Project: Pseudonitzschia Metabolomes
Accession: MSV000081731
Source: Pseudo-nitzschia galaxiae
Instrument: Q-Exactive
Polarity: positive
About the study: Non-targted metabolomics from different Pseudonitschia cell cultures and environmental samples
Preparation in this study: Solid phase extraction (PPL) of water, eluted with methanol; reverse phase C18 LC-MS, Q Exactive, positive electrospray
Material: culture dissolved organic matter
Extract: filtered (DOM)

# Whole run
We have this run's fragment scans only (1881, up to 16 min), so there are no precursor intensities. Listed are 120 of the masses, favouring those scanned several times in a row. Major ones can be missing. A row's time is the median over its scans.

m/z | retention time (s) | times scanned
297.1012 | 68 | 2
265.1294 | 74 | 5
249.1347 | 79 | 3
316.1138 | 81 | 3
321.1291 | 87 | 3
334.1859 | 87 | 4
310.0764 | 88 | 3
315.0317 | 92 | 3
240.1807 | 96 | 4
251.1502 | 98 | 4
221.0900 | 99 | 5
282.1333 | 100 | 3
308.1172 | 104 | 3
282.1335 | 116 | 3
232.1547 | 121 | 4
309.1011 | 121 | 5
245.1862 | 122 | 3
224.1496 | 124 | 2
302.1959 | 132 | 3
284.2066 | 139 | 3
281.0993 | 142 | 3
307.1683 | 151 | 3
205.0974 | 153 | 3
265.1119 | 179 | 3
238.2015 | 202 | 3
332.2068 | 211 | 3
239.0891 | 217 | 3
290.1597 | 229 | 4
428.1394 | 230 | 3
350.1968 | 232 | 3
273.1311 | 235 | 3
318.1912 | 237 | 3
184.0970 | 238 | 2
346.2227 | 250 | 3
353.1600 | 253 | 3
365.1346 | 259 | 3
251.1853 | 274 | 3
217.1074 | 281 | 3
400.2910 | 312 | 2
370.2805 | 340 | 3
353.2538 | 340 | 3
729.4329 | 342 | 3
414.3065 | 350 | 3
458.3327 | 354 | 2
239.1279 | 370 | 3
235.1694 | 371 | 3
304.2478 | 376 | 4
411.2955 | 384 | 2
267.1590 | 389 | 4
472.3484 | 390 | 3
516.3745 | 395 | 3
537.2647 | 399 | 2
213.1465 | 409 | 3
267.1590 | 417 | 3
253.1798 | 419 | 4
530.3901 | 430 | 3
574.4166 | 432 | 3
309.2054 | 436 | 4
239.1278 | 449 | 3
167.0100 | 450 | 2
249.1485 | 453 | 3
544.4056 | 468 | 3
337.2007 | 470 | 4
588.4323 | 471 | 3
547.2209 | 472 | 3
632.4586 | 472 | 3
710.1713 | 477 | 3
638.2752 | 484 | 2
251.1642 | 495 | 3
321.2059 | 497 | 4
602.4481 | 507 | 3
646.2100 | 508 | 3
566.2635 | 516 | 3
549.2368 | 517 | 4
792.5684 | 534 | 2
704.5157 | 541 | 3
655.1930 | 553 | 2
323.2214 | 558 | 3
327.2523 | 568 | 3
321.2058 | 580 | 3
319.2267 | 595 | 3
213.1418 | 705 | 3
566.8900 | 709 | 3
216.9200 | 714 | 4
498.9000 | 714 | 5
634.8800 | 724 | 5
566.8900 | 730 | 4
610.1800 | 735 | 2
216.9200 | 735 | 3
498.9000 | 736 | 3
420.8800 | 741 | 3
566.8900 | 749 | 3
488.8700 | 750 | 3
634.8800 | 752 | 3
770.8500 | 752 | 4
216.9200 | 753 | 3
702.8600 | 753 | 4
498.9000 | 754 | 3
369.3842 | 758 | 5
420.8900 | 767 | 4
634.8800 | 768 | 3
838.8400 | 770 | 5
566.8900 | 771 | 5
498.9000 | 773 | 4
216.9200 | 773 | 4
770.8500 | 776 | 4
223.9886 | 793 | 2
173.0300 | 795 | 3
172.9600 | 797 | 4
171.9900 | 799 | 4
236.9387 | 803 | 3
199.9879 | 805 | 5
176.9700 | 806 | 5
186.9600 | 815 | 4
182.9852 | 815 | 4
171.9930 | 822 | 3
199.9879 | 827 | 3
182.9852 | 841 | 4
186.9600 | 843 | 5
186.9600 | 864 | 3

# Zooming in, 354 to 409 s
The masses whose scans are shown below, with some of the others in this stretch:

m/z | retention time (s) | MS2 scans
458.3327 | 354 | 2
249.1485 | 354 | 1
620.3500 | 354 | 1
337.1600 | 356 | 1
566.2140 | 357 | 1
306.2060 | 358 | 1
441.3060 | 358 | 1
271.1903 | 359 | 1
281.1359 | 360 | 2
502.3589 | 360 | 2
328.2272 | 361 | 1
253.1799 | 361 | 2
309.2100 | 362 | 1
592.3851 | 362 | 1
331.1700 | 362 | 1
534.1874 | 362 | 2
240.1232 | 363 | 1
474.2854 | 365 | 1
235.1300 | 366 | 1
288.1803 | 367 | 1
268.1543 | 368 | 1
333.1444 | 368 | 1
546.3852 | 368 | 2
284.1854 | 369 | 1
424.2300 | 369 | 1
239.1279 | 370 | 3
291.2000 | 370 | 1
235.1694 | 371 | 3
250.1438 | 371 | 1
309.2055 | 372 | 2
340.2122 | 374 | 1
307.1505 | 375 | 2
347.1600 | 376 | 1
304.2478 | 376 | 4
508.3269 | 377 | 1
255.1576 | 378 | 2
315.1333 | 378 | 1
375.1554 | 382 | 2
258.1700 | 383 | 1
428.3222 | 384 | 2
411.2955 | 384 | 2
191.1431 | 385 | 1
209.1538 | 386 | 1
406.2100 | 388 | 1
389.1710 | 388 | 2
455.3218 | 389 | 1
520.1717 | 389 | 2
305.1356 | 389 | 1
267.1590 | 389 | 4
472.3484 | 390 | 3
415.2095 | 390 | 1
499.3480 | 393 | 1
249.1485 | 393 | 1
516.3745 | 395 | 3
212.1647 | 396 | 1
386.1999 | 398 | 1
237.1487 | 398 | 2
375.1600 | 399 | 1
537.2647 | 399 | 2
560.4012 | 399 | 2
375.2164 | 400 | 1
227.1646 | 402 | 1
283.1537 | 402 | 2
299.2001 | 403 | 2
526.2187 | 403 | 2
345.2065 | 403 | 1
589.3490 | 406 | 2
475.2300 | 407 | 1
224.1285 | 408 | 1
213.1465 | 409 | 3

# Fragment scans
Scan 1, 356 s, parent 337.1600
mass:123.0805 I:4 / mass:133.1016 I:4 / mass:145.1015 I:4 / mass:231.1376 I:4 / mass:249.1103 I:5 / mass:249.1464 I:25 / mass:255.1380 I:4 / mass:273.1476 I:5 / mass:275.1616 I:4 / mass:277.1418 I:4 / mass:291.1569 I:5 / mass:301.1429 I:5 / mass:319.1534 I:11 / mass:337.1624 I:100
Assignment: Best ion formula, uncertain: C16H26NaO6+.
Assigned peaks:
  337.1624 = C16H26NaO6+ precursor
  291.1569 = C15H24NaO4+ (loss of CH2O2)
  277.1418 = C14H22NaO4+ (loss of C2H4O2)
  275.1616 = C15H24NaO3+ (loss of CH2O3)
  249.1464 = C13H22NaO3+ (loss of C3H4O3)
  249.1103 = C12H18NaO4+ (loss of C4H8O2)
  231.1376 = C15H19O2+
  145.1015 = C11H13+
  133.1016 = C10H13+
  123.0805 = C8H11O+

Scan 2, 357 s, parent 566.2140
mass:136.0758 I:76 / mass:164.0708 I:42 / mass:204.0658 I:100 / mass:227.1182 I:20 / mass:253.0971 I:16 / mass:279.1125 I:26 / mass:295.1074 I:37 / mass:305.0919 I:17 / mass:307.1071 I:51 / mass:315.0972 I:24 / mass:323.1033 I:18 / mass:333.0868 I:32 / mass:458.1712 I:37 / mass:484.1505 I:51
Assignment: By mass alone: 136.0758 C8H10NO+. Possible markers: 136.0758 (tyrosine immonium). Ranked ion formulas (unconfirmed): C29H32N3O9+, score 0.25.

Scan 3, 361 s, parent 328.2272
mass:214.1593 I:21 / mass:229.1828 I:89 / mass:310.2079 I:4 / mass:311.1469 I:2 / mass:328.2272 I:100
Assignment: Best ion formula, uncertain: C21H30NO2+.
Assigned peaks:
  328.2272 = C21H30NO2+ precursor
  229.1828 = C16H23N+•
  214.1593 = C15H20N+

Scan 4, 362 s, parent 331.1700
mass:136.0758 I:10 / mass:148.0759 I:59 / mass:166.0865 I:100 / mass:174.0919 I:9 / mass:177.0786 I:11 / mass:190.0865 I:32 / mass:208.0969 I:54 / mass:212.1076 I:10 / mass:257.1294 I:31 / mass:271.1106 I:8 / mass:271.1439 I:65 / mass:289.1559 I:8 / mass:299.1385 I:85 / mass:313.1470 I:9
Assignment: The ion at 166.0865 would be the monomer if this is a proton-bound dimer. By mass alone: 136.0758 C8H10NO+.

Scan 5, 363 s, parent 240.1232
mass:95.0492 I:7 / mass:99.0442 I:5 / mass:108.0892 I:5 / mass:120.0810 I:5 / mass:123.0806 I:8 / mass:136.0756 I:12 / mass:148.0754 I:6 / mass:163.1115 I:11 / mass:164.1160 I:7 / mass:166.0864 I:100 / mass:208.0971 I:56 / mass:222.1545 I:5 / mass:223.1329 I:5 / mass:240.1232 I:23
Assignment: C12H18NO4+; most likely C12H17NO4 as [M+H]+. No structure assigned.
Assigned peaks:
  240.1232 = C12H18NO4+ precursor
  208.0971 = C11H14NO3+ (loss of CH4O)
  166.0864 = C9H12NO2+ (loss of C3H6O2)
  163.1115 = C11H15O+ (loss of CH3NO3)
  148.0754 = C9H10NO+ (loss of C3H8O3)
  136.0756 = C8H10NO+
  123.0806 = C8H11O+
  120.0810 = C8H10N+
  99.0442 = C5H7O2+
  95.0492 = C6H7O+

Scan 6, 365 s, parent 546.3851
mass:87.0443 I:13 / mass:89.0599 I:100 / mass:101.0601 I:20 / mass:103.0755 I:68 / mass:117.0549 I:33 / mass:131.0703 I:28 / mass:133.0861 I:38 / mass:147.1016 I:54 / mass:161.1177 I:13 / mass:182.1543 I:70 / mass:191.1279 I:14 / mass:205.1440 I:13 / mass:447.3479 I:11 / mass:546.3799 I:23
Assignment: Ion formula C25H56NO11+; adduct and structure open. Class: Organooxygen compounds.
Assigned peaks:
  546.3799 = C25H56NO11+ precursor
  205.1440 = C10H21O4+
  191.1279 = C9H19O4+
  182.1543 = C11H20NO+
  161.1177 = C8H17O3+
  147.1016 = C7H15O3+
  133.0861 = C6H13O3+
  131.0703 = C6H11O3+
  117.0549 = C5H9O3+
  103.0755 = C5H11O2+
  101.0601 = C5H9O2+
  89.0599 = C4H9O2+
  87.0443 = C4H7O2+

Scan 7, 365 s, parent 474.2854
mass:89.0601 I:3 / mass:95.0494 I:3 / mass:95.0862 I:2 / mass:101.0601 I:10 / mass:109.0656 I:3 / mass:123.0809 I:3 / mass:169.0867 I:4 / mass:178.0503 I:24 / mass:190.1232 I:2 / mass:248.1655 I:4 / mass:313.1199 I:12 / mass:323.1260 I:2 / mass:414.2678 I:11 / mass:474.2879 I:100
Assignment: Best ion formula, uncertain: C27H40NO6+.
Assigned peaks:
  474.2879 = C27H40NO6+ precursor
  248.1655 = C15H22NO2+
  190.1232 = C12H16NO+
  178.0503 = C9H8NO3+
  169.0867 = C9H13O3+
  123.0809 = C8H11O+
  109.0656 = C7H9O+
  101.0601 = C5H9O2+
  95.0862 = C7H11+
  95.0494 = C6H7O+

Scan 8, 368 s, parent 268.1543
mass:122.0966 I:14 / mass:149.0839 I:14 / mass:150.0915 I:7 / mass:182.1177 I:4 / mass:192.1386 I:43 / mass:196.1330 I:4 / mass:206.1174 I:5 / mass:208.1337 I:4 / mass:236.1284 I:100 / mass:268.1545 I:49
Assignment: C14H22NO4+; most likely C14H21NO4 as [M+H]+. No structure assigned.
Assigned peaks:
  268.1545 = C14H22NO4+ precursor
  236.1284 = C13H18NO3+ (loss of CH4O)
  206.1174 = C12H16NO2+ (loss of C2H6O2)
  196.1330 = C11H18NO2+ (loss of C3H4O2)
  192.1386 = C12H18NO+ (loss of C2H4O3)
  150.0915 = C9H12NO+
  149.0839 = C9H11NO+•
  122.0966 = C8H12N+

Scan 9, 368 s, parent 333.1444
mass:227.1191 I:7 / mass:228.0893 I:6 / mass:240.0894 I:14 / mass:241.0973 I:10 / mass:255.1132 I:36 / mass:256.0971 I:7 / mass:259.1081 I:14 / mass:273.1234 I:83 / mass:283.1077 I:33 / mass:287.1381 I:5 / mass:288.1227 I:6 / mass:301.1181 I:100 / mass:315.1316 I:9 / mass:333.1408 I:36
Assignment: C17H21N2O5+; most likely C17H20N2O5 as [M+H]+. No structure assigned.
Assigned peaks:
  301.1181 = C16H17N2O4+ (loss of CH4O)
  288.1227 = C16H18NO4+ (loss of CH3NO)
  283.1077 = C16H15N2O3+
  273.1234 = C15H17N2O3+ (loss of C2H4O2)
  259.1081 = C14H15N2O3+ (loss of C3H6O2)
  256.0971 = C15H14NO3+ (loss of C2H7NO2)
  255.1132 = C15H15N2O2+ (loss of C2H6O3)
  241.0973 = C14H13N2O2+ (loss of C3H8O3)
  240.0894 = C14H12N2O2+•
  227.1191 = C14H15N2O+

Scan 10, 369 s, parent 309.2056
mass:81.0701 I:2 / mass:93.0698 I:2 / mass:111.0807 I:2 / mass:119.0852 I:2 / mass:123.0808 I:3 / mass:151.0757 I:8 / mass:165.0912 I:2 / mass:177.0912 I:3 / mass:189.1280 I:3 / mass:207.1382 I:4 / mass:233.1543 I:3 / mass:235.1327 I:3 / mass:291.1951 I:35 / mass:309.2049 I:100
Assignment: Ion formula C18H29O4+; adduct and structure open.
Assigned peaks:
  309.2049 = C18H29O4+ precursor
  291.1951 = C18H27O3+ (loss of H2O)
  235.1327 = C14H19O3+ (loss of C4H10O)
  233.1543 = C15H21O2+ (loss of C3H8O2)
  207.1382 = C13H19O2+
  189.1280 = C13H17O+
  177.0912 = C11H13O2+
  165.0912 = C10H13O2+
  151.0757 = C9H11O2+
  123.0808 = C8H11O+
  119.0852 = C9H11+
  111.0807 = C7H11O+
  93.0698 = C7H9+
  81.0701 = C6H9+

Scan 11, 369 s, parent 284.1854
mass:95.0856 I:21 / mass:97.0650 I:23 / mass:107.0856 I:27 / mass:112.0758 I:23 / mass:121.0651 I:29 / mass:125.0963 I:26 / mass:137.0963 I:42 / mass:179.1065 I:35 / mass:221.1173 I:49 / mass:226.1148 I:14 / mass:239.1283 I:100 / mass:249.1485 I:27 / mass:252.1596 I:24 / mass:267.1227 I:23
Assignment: The ion is best explained as C15H26NO4+.
Assigned peaks:
  252.1596 = C14H22NO3+ (loss of CH4O)
  249.1485 = C15H21O3+ (loss of H2O + NH3)
  239.1283 = C13H19O4+ (loss of C2H7N)
  221.1173 = C13H17O3+
  179.1065 = C11H15O2+
  137.0963 = C9H13O+
  125.0963 = C8H13O+
  121.0651 = C8H9O+
  107.0856 = C8H11+
  97.0650 = C6H9O+
  95.0856 = C7H11+

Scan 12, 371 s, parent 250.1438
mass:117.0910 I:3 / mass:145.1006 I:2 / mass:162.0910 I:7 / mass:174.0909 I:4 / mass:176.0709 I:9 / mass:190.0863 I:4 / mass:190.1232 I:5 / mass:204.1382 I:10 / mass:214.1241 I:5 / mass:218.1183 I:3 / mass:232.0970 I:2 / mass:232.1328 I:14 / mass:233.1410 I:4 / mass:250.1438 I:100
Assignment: Ion formula C14H20NO3+; adduct and structure open.
Assigned peaks:
  250.1438 = C14H20NO3+ precursor
  233.1410 = C14H19NO2+•
  232.1328 = C14H18NO2+ (loss of H2O)
  218.1183 = C13H16NO2+ (loss of CH4O)
  204.1382 = C13H18NO+ (loss of CH2O2)
  190.1232 = C12H16NO+ (loss of C2H4O2)
  190.0863 = C11H12NO2+ (loss of C3H8O)
  176.0709 = C10H10NO2+ (loss of C4H10O)
  174.0909 = C11H12NO+ (loss of C3H8O2)
  162.0910 = C10H12NO+ (loss of C4H8O2)
  145.1006 = C11H13+
  117.0910 = C6H13O2+

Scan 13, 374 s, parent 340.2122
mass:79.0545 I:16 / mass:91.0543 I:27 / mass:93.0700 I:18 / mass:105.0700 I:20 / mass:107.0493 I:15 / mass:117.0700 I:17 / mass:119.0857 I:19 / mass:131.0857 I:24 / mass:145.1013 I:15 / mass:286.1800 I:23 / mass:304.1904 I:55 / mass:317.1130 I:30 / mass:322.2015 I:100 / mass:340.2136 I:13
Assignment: Ion formula C18H30NO5+; adduct and structure open.
Assigned peaks:
  340.2136 = C18H30NO5+ precursor
  322.2015 = C18H28NO4+ (loss of H2O)
  304.1904 = C18H26NO3+ (loss of 2 H2O)
  286.1800 = C18H24NO2+ (loss of 3 H2O)
  145.1013 = C11H13+
  131.0857 = C10H11+
  119.0857 = C9H11+
  117.0700 = C9H9+
  107.0493 = C7H7O+
  105.0700 = C8H9+
  93.0700 = C7H9+
  91.0543 = C7H7+
  79.0545 = C6H7+

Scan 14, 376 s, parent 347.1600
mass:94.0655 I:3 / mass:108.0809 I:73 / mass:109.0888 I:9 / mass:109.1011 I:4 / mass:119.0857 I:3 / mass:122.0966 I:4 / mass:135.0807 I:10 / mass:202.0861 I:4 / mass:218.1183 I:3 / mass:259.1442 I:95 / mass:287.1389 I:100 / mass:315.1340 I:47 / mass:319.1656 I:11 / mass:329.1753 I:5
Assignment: C18H23N2O5+; most likely C18H22N2O5 as [M+H]+. No structure assigned.
Assigned peaks:
  319.1656 = C17H23N2O4+ (loss of CO)
  315.1340 = C17H19N2O4+ (loss of CH4O)
  287.1389 = C16H19N2O3+ (loss of C2H4O2)
  259.1442 = C15H19N2O2+ (loss of C3H4O3)
  202.0861 = C12H12NO2+
  135.0807 = C9H11O+
  109.1011 = C8H13+
  108.0809 = C7H10N+

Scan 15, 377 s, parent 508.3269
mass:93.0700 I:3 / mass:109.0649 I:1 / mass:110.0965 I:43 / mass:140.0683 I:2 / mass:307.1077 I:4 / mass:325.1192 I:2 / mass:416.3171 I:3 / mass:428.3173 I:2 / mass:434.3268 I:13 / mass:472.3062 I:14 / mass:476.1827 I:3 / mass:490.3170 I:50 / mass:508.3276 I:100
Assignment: Ion formula C28H46NO7+; adduct and structure open.
Assigned peaks:
  508.3276 = C28H46NO7+ precursor
  490.3170 = C28H44NO6+ (loss of H2O)
  472.3062 = C28H42NO5+ (loss of 2 H2O)
  434.3268 = C26H44NO4+ (loss of C2H2O3)
  428.3173 = C27H42NO3+ (loss of CH4O4)
  416.3171 = C26H42NO3+ (loss of C2H4O4)
  110.0965 = C7H12N+
  93.0700 = C7H9+

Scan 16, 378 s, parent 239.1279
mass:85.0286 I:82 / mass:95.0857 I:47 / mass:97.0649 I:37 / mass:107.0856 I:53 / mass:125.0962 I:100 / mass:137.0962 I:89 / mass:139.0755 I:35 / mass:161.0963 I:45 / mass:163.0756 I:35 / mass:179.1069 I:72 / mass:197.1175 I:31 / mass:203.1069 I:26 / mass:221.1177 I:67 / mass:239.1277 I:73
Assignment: C13H19O4+; most likely C13H18O4 as [M+H]+. No structure assigned.
Assigned peaks:
  239.1277 = C13H19O4+ precursor
  221.1177 = C13H17O3+ (loss of H2O)
  203.1069 = C13H15O2+ (loss of 2 H2O)
  197.1175 = C11H17O3+ (loss of C2H2O)
  179.1069 = C11H15O2+ (loss of C2H4O2)
  163.0756 = C10H11O2+ (loss of C3H8O2)
  161.0963 = C11H13O+ (loss of C2H6O3)
  139.0755 = C8H11O2+
  137.0962 = C9H13O+
  125.0962 = C8H13O+
  107.0856 = C8H11+
  97.0649 = C6H9O+
  95.0857 = C7H11+
  85.0286 = C4H5O2+

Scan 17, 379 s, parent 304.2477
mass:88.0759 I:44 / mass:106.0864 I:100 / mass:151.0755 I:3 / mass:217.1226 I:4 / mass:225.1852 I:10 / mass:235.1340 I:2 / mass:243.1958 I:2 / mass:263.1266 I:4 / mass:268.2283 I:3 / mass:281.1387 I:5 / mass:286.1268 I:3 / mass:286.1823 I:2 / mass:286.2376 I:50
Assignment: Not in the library, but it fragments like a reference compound (O=C(CCCCCCCCCO)N(CCO)CCO) offset by +28.0313 = +C2H4. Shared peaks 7, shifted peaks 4. Formula C16H33NO4, [M+H]+. The formula is firmer than the structure.
Assigned peaks:
  286.2376 = C16H32NO3+ (loss of H2O)
  268.2283 = C16H30NO2+ (loss of 2 H2O)
  243.1958 = C14H27O3+ (loss of C2H7NO)
  106.0864 = C4H12NO2+
  88.0759 = C4H10NO+

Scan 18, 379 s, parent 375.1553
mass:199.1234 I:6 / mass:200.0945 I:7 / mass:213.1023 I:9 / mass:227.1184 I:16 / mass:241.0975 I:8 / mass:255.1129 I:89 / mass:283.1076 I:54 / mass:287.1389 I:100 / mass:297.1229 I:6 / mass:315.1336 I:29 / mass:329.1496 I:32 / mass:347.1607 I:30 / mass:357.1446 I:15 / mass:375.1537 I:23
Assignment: C19H23N2O6+; most likely C19H22N2O6 as [M+H]+. No structure assigned.
Structure candidates for C19H22N2O6 [M+H]+, most likely first:
  COC(=O)CCc1c(C=O)[nH]c(C=C2NC(=O)C(CCC(=O)O)=C2C)c1C (in silico), p=8%
  Cc1c(C=O)[nH]c(Cc2[nH]c(C=O)c(C)c2CCC(=O)O)c1CCC(=O)O, p=4%
  COC(=O)CCc1c(C=C2NC(=O)C(C)=C2CCC(=O)O)[nH]c(C=O)c1C (in silico), p=3%
  COC(=O)CCC1=C(C)C(=O)NC1=Cc1[nH]c(C=O)c(C)c1CCC(=O)O (in silico), p=3%
  something else, p=82%
Assigned peaks:
  375.1537 = C19H23N2O6+ precursor
  357.1446 = C19H21N2O5+ (loss of H2O)
  347.1607 = C18H23N2O5+ (loss of CO)
  329.1496 = C18H21N2O4+ (loss of CH2O2)
  315.1336 = C17H19N2O4+ (loss of C2H4O2)
  297.1229 = C17H17N2O3+ (loss of C2H6O3)
  287.1389 = C16H19N2O3+ (loss of C3H4O3)
  283.1076 = C16H15N2O3+ (loss of C3H8O3)
  255.1129 = C15H15N2O2+
  241.0975 = C14H13N2O2+
  227.1184 = C14H15N2O+
  213.1023 = C13H13N2O+
  199.1234 = C13H15N2+

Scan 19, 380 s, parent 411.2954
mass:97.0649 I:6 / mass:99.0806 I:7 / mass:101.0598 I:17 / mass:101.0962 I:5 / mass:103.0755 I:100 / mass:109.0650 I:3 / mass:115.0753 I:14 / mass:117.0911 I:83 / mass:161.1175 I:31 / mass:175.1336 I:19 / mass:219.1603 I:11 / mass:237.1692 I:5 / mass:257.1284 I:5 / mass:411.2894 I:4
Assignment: C20H43O8+; most likely C20H42O8 as [M+H]+. No structure assigned.
Structure candidates for C20H42O8 [M+H]+, most likely first:
  CC(O)COC(C)COC(C)COC(C)COC(C)COC(C)COCCO (in silico), p=6%
  CC(CO)OCC(C)OCC(C)OCC(C)OCC(C)OCC(C)OCCO (in silico), p=5%
  CCOCC(O)COC(C)COC(C)COC(C)COC(C)COC(C)CO, p=3%
  something else, p=86%
Assigned peaks:
  237.1692 = C11H25O5+
  219.1603 = C11H23O4+
  175.1336 = C9H19O3+
  161.1175 = C8H17O3+
  117.0911 = C6H13O2+
  115.0753 = C6H11O2+
  103.0755 = C5H11O2+
  101.0962 = C6H13O+
  101.0598 = C5H9O2+
  99.0806 = C6H11O+
  97.0649 = C6H9O+

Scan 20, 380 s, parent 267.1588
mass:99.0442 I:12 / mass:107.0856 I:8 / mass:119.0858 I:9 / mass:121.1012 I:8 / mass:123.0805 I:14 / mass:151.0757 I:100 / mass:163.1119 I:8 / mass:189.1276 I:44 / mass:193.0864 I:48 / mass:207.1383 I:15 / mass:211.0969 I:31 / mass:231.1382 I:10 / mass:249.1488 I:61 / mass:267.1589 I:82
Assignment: Ion formula C15H23O4+; adduct and structure open.
Assigned peaks:
  267.1589 = C15H23O4+ precursor
  249.1488 = C15H21O3+ (loss of H2O)
  231.1382 = C15H19O2+ (loss of 2 H2O)
  211.0969 = C11H15O4+ (loss of C4H8)
  207.1383 = C13H19O2+ (loss of C2H4O2)
  193.0864 = C11H13O3+ (loss of C4H10O)
  189.1276 = C13H17O+ (loss of C2H6O3)
  163.1119 = C11H15O+
  151.0757 = C9H11O2+
  123.0805 = C8H11O+
  121.1012 = C9H13+
  119.0858 = C9H11+
  107.0856 = C8H11+
  99.0442 = C5H7O2+

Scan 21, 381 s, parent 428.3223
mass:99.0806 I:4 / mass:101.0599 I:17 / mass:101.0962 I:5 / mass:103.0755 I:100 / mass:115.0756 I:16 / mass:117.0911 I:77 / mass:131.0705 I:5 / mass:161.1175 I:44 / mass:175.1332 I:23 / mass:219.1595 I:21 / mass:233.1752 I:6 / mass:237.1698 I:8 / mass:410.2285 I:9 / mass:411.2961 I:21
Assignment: Appears at about the same time as scan 19, and together they fit one molecule, C20H42O8, as [M+H]+ there and [M+NH4]+ here. So this ion is probably C20H46NO8+.
Assigned peaks:
  411.2961 = C20H43O8+ (loss of NH3)
  237.1698 = C11H25O5+
  233.1752 = C12H25O4+
  219.1595 = C11H23O4+
  175.1332 = C9H19O3+
  161.1175 = C8H17O3+
  131.0705 = C6H11O3+
  117.0911 = C6H13O2+
  115.0756 = C6H11O2+
  103.0755 = C5H11O2+
  101.0962 = C6H13O+
  101.0599 = C5H9O2+
  99.0806 = C6H11O+

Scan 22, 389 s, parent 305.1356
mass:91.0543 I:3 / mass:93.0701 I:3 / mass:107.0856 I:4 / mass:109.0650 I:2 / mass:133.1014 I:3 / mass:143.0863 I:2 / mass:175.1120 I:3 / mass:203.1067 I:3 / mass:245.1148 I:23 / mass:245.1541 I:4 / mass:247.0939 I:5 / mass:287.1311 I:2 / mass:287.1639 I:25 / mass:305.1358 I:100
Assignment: C15H22NaO5+; most likely C15H22O5 as [M+Na]+. No structure assigned. A better scan would help confirm this.
Assigned peaks:
  305.1358 = C15H22NaO5+ precursor
  247.0939 = C12H16NaO4+ (loss of C3H6O)
  245.1148 = C13H18NaO3+ (loss of C2H4O2)
  203.1067 = C13H15O2+
  175.1120 = C12H15O+
  143.0863 = C11H11+
  133.1014 = C10H13+
  109.0650 = C7H9O+
  107.0856 = C8H11+
  93.0701 = C7H9+
  91.0543 = C7H7+

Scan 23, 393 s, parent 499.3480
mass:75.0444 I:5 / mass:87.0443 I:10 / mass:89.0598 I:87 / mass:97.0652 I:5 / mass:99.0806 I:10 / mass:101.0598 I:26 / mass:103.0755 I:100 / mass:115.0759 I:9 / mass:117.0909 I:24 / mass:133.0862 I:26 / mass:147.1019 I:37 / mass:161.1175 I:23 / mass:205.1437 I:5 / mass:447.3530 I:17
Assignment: C24H51O10+; most likely C24H50O10 as [M+H]+. No structure assigned. Class: Organooxygen compounds.
Assigned peaks:
  205.1437 = C10H21O4+
  161.1175 = C8H17O3+
  147.1019 = C7H15O3+
  133.0862 = C6H13O3+
  117.0909 = C6H13O2+
  115.0759 = C6H11O2+
  103.0755 = C5H11O2+
  101.0598 = C5H9O2+
  99.0806 = C6H11O+
  97.0652 = C6H9O+
  89.0598 = C4H9O2+
  87.0443 = C4H7O2+
  75.0444 = C3H7O2+

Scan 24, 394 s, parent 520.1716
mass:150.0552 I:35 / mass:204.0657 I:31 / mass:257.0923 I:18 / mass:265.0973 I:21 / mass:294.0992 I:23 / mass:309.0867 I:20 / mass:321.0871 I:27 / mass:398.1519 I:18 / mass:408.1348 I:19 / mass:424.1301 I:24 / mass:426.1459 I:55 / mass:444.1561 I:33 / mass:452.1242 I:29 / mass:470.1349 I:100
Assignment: Best ion formula, uncertain: C27H26N3O8+.
Assigned peaks:
  470.1349 = C26H20N3O6+
  452.1242 = C26H18N3O5+
  444.1561 = C25H22N3O5+ (loss of C2H4O3)
  426.1459 = C25H20N3O4+ (loss of C2H6O4)
  424.1301 = C25H18N3O4+
  408.1348 = C25H18N3O3+
  398.1519 = C26H22O4+•
  321.0871 = C18H13N2O4+
  309.0867 = C17H13N2O4+
  294.0992 = C17H14N2O3+•
  265.0973 = C16H13N2O2+
  257.0923 = C14H13N2O3+
  204.0657 = C11H10NO3+
  150.0552 = C8H8NO2+

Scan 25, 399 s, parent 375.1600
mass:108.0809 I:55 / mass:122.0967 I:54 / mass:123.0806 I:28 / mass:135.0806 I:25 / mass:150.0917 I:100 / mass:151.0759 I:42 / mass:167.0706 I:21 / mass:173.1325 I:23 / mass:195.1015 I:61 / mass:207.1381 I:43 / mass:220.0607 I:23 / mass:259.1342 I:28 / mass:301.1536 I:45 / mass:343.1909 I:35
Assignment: By mass alone: 173.1325 C13H17+, 167.0706 C9H11O3+, 151.0759 C9H11O2+, 150.0917 C9H12NO+, 135.0806 C9H11O+, 123.0806 C8H11O+, 122.0967 C8H12N+, 108.0809 C7H10N+.

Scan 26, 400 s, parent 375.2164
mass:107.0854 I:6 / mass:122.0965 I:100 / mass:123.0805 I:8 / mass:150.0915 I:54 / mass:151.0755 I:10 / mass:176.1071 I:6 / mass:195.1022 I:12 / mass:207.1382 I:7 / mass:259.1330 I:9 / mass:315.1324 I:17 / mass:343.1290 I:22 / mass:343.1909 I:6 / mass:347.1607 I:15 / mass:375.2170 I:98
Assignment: Ion formula C22H31O5+; adduct and structure open. A better scan would help confirm this. Much of the strong signal is not assigned to this ion.

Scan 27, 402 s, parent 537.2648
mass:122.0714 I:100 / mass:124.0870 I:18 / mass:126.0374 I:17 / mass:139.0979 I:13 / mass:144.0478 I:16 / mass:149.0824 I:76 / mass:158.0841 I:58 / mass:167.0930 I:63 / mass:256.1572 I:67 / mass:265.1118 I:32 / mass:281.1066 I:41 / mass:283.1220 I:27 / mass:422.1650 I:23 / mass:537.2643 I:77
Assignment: By mass alone: 167.0930 C7H11N4O+, 149.0824 C7H9N4+, 139.0979 C6H11N4+, 124.0870 C6H10N3+, 122.0714 C6H8N3+. Ranked ion formulas (unconfirmed): C28H37N6O3S+, score 0.11.

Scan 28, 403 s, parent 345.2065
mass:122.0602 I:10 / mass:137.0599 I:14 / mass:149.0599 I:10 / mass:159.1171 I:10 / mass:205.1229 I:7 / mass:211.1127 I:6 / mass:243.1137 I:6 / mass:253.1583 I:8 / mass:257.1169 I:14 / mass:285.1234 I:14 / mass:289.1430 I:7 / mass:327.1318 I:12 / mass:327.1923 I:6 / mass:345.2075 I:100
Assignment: C21H29O4+; most likely C21H28O4 as [M+H]+. No structure assigned.
Assigned peaks:
  345.2075 = C21H29O4+ precursor
  289.1430 = C17H21O4+ (loss of C4H8)
  257.1169 = C16H17O3+ (loss of C5H12O)
  253.1583 = C18H21O+ (loss of C3H8O3)
  211.1127 = C15H15O+
  205.1229 = C13H17O2+
  159.1171 = C12H15+
  149.0599 = C9H9O2+
  137.0599 = C8H9O2+

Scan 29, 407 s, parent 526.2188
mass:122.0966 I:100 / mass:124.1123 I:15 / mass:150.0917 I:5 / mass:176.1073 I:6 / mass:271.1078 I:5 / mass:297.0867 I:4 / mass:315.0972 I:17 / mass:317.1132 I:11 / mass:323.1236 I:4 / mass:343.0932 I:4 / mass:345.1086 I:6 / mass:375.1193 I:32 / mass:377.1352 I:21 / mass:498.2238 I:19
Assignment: Best ion formula, uncertain: C27H32N3O8+.
Assigned peaks:
  498.2238 = C26H32N3O7+ (loss of CO)
  377.1352 = C18H21N2O7+
  375.1193 = C18H19N2O7+
  345.1086 = C17H17N2O6+
  317.1132 = C16H17N2O5+
  315.0972 = C16H15N2O5+
  271.1078 = C15H15N2O3+
  176.1073 = C11H14NO+
  150.0917 = C9H12NO+
  124.1123 = C8H14N+
  122.0966 = C8H12N+

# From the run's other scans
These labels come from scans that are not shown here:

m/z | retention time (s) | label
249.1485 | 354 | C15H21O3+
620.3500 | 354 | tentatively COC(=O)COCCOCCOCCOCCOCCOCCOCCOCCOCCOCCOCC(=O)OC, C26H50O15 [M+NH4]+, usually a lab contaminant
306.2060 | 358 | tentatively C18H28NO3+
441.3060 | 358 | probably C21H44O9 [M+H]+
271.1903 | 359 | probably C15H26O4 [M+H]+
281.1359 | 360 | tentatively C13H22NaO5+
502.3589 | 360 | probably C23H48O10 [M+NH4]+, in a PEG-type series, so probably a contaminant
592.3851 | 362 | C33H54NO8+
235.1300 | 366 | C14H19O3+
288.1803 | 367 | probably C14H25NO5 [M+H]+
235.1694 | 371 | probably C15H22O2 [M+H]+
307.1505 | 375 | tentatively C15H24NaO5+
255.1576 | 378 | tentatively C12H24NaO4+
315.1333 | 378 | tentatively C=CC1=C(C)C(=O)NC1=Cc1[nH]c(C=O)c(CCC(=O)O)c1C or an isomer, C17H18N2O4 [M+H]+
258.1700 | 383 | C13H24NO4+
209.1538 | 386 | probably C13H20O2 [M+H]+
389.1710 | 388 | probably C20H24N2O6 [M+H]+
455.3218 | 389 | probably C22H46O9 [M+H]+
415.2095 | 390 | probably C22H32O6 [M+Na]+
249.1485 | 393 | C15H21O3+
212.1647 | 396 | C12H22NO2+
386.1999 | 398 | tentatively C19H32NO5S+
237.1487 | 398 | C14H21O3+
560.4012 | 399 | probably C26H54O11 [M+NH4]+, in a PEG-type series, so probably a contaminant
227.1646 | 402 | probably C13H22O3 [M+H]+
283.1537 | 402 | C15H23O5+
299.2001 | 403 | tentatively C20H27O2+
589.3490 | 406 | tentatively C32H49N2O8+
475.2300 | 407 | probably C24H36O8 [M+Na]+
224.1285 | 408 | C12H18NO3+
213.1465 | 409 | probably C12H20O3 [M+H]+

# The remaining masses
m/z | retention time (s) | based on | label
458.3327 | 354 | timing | probably [M+NH4]+ of the molecule that gives 441.3060 (C21H44O9)
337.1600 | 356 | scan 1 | tentatively C16H26NaO6+
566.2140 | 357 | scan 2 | unlabelled
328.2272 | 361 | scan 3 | tentatively C21H30NO2+
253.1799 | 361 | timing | probably [M+H-H2O]+ of the molecule that gives 271.1903 (C15H26O4)
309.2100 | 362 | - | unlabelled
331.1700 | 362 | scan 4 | unlabelled
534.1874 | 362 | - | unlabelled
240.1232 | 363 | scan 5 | probably C12H17NO4 [M+H]+
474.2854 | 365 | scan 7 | tentatively C27H40NO6+
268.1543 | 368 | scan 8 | probably C14H21NO4 [M+H]+
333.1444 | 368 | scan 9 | probably C17H20N2O5 [M+H]+
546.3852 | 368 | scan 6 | C25H56NO11+, in a PEG-type series, so probably a contaminant
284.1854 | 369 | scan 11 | C15H26NO4+
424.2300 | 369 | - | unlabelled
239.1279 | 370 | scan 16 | probably C13H18O4 [M+H]+
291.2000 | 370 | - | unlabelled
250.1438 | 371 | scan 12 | C14H20NO3+
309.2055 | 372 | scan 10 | C18H29O4+
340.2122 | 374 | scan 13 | C18H30NO5+
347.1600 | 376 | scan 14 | probably C18H22N2O5 [M+H]+
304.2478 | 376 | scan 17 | probably C16H33NO4 [M+H]+
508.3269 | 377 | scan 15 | C28H46NO7+
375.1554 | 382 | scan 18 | probably C19H22N2O6 [M+H]+
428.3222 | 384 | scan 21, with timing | probably [M+NH4]+ of the molecule that gives 411.2955 (C20H42O8)
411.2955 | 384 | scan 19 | probably C20H42O8 [M+H]+
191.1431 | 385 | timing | probably [M+H-H2O]+ of the molecule that gives 209.1538 (C13H20O2)
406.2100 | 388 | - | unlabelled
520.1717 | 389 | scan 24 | tentatively C27H26N3O8+
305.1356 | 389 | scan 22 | probably C15H22O5 [M+Na]+
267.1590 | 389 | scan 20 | C15H23O4+
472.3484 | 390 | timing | probably [M+NH4]+ of the molecule that gives 455.3218 (C22H46O9)
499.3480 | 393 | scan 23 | probably C24H50O10 [M+H]+
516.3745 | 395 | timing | probably [M+NH4]+ of the molecule that gives 499.3480 (C24H50O10)
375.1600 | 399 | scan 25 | unlabelled
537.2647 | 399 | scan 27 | unlabelled
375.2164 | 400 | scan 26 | probably C22H31O5+ (the spectrum may be mixed)
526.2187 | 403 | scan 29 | tentatively C27H32N3O8+
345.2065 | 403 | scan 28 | probably C21H28O4 [M+H]+

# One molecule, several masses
- At 358 s, 2 masses probably come from one molecule, C21H44O9: 441.3060 [M+H]+ and 458.3327 [M+NH4]+.
- At 359 s, 2 masses probably come from one molecule, C15H26O4: 271.1903 [M+H]+ and 253.1799 [M+H-H2O]+.
- At 384 s, 2 masses probably come from one molecule, C20H42O8: 411.2955 [M+H]+ and 428.3222 [M+NH4]+.
- At 386 s, 2 masses probably come from one molecule, C13H20O2: 209.1538 [M+H]+ and 191.1431 [M+H-H2O]+.
- At 389 s, 2 masses probably come from one molecule, C22H46O9: 455.3218 [M+H]+ and 472.3484 [M+NH4]+.
- At 393 s, 2 masses probably come from one molecule, C24H50O10: 499.3480 [M+H]+ and 516.3745 [M+NH4]+.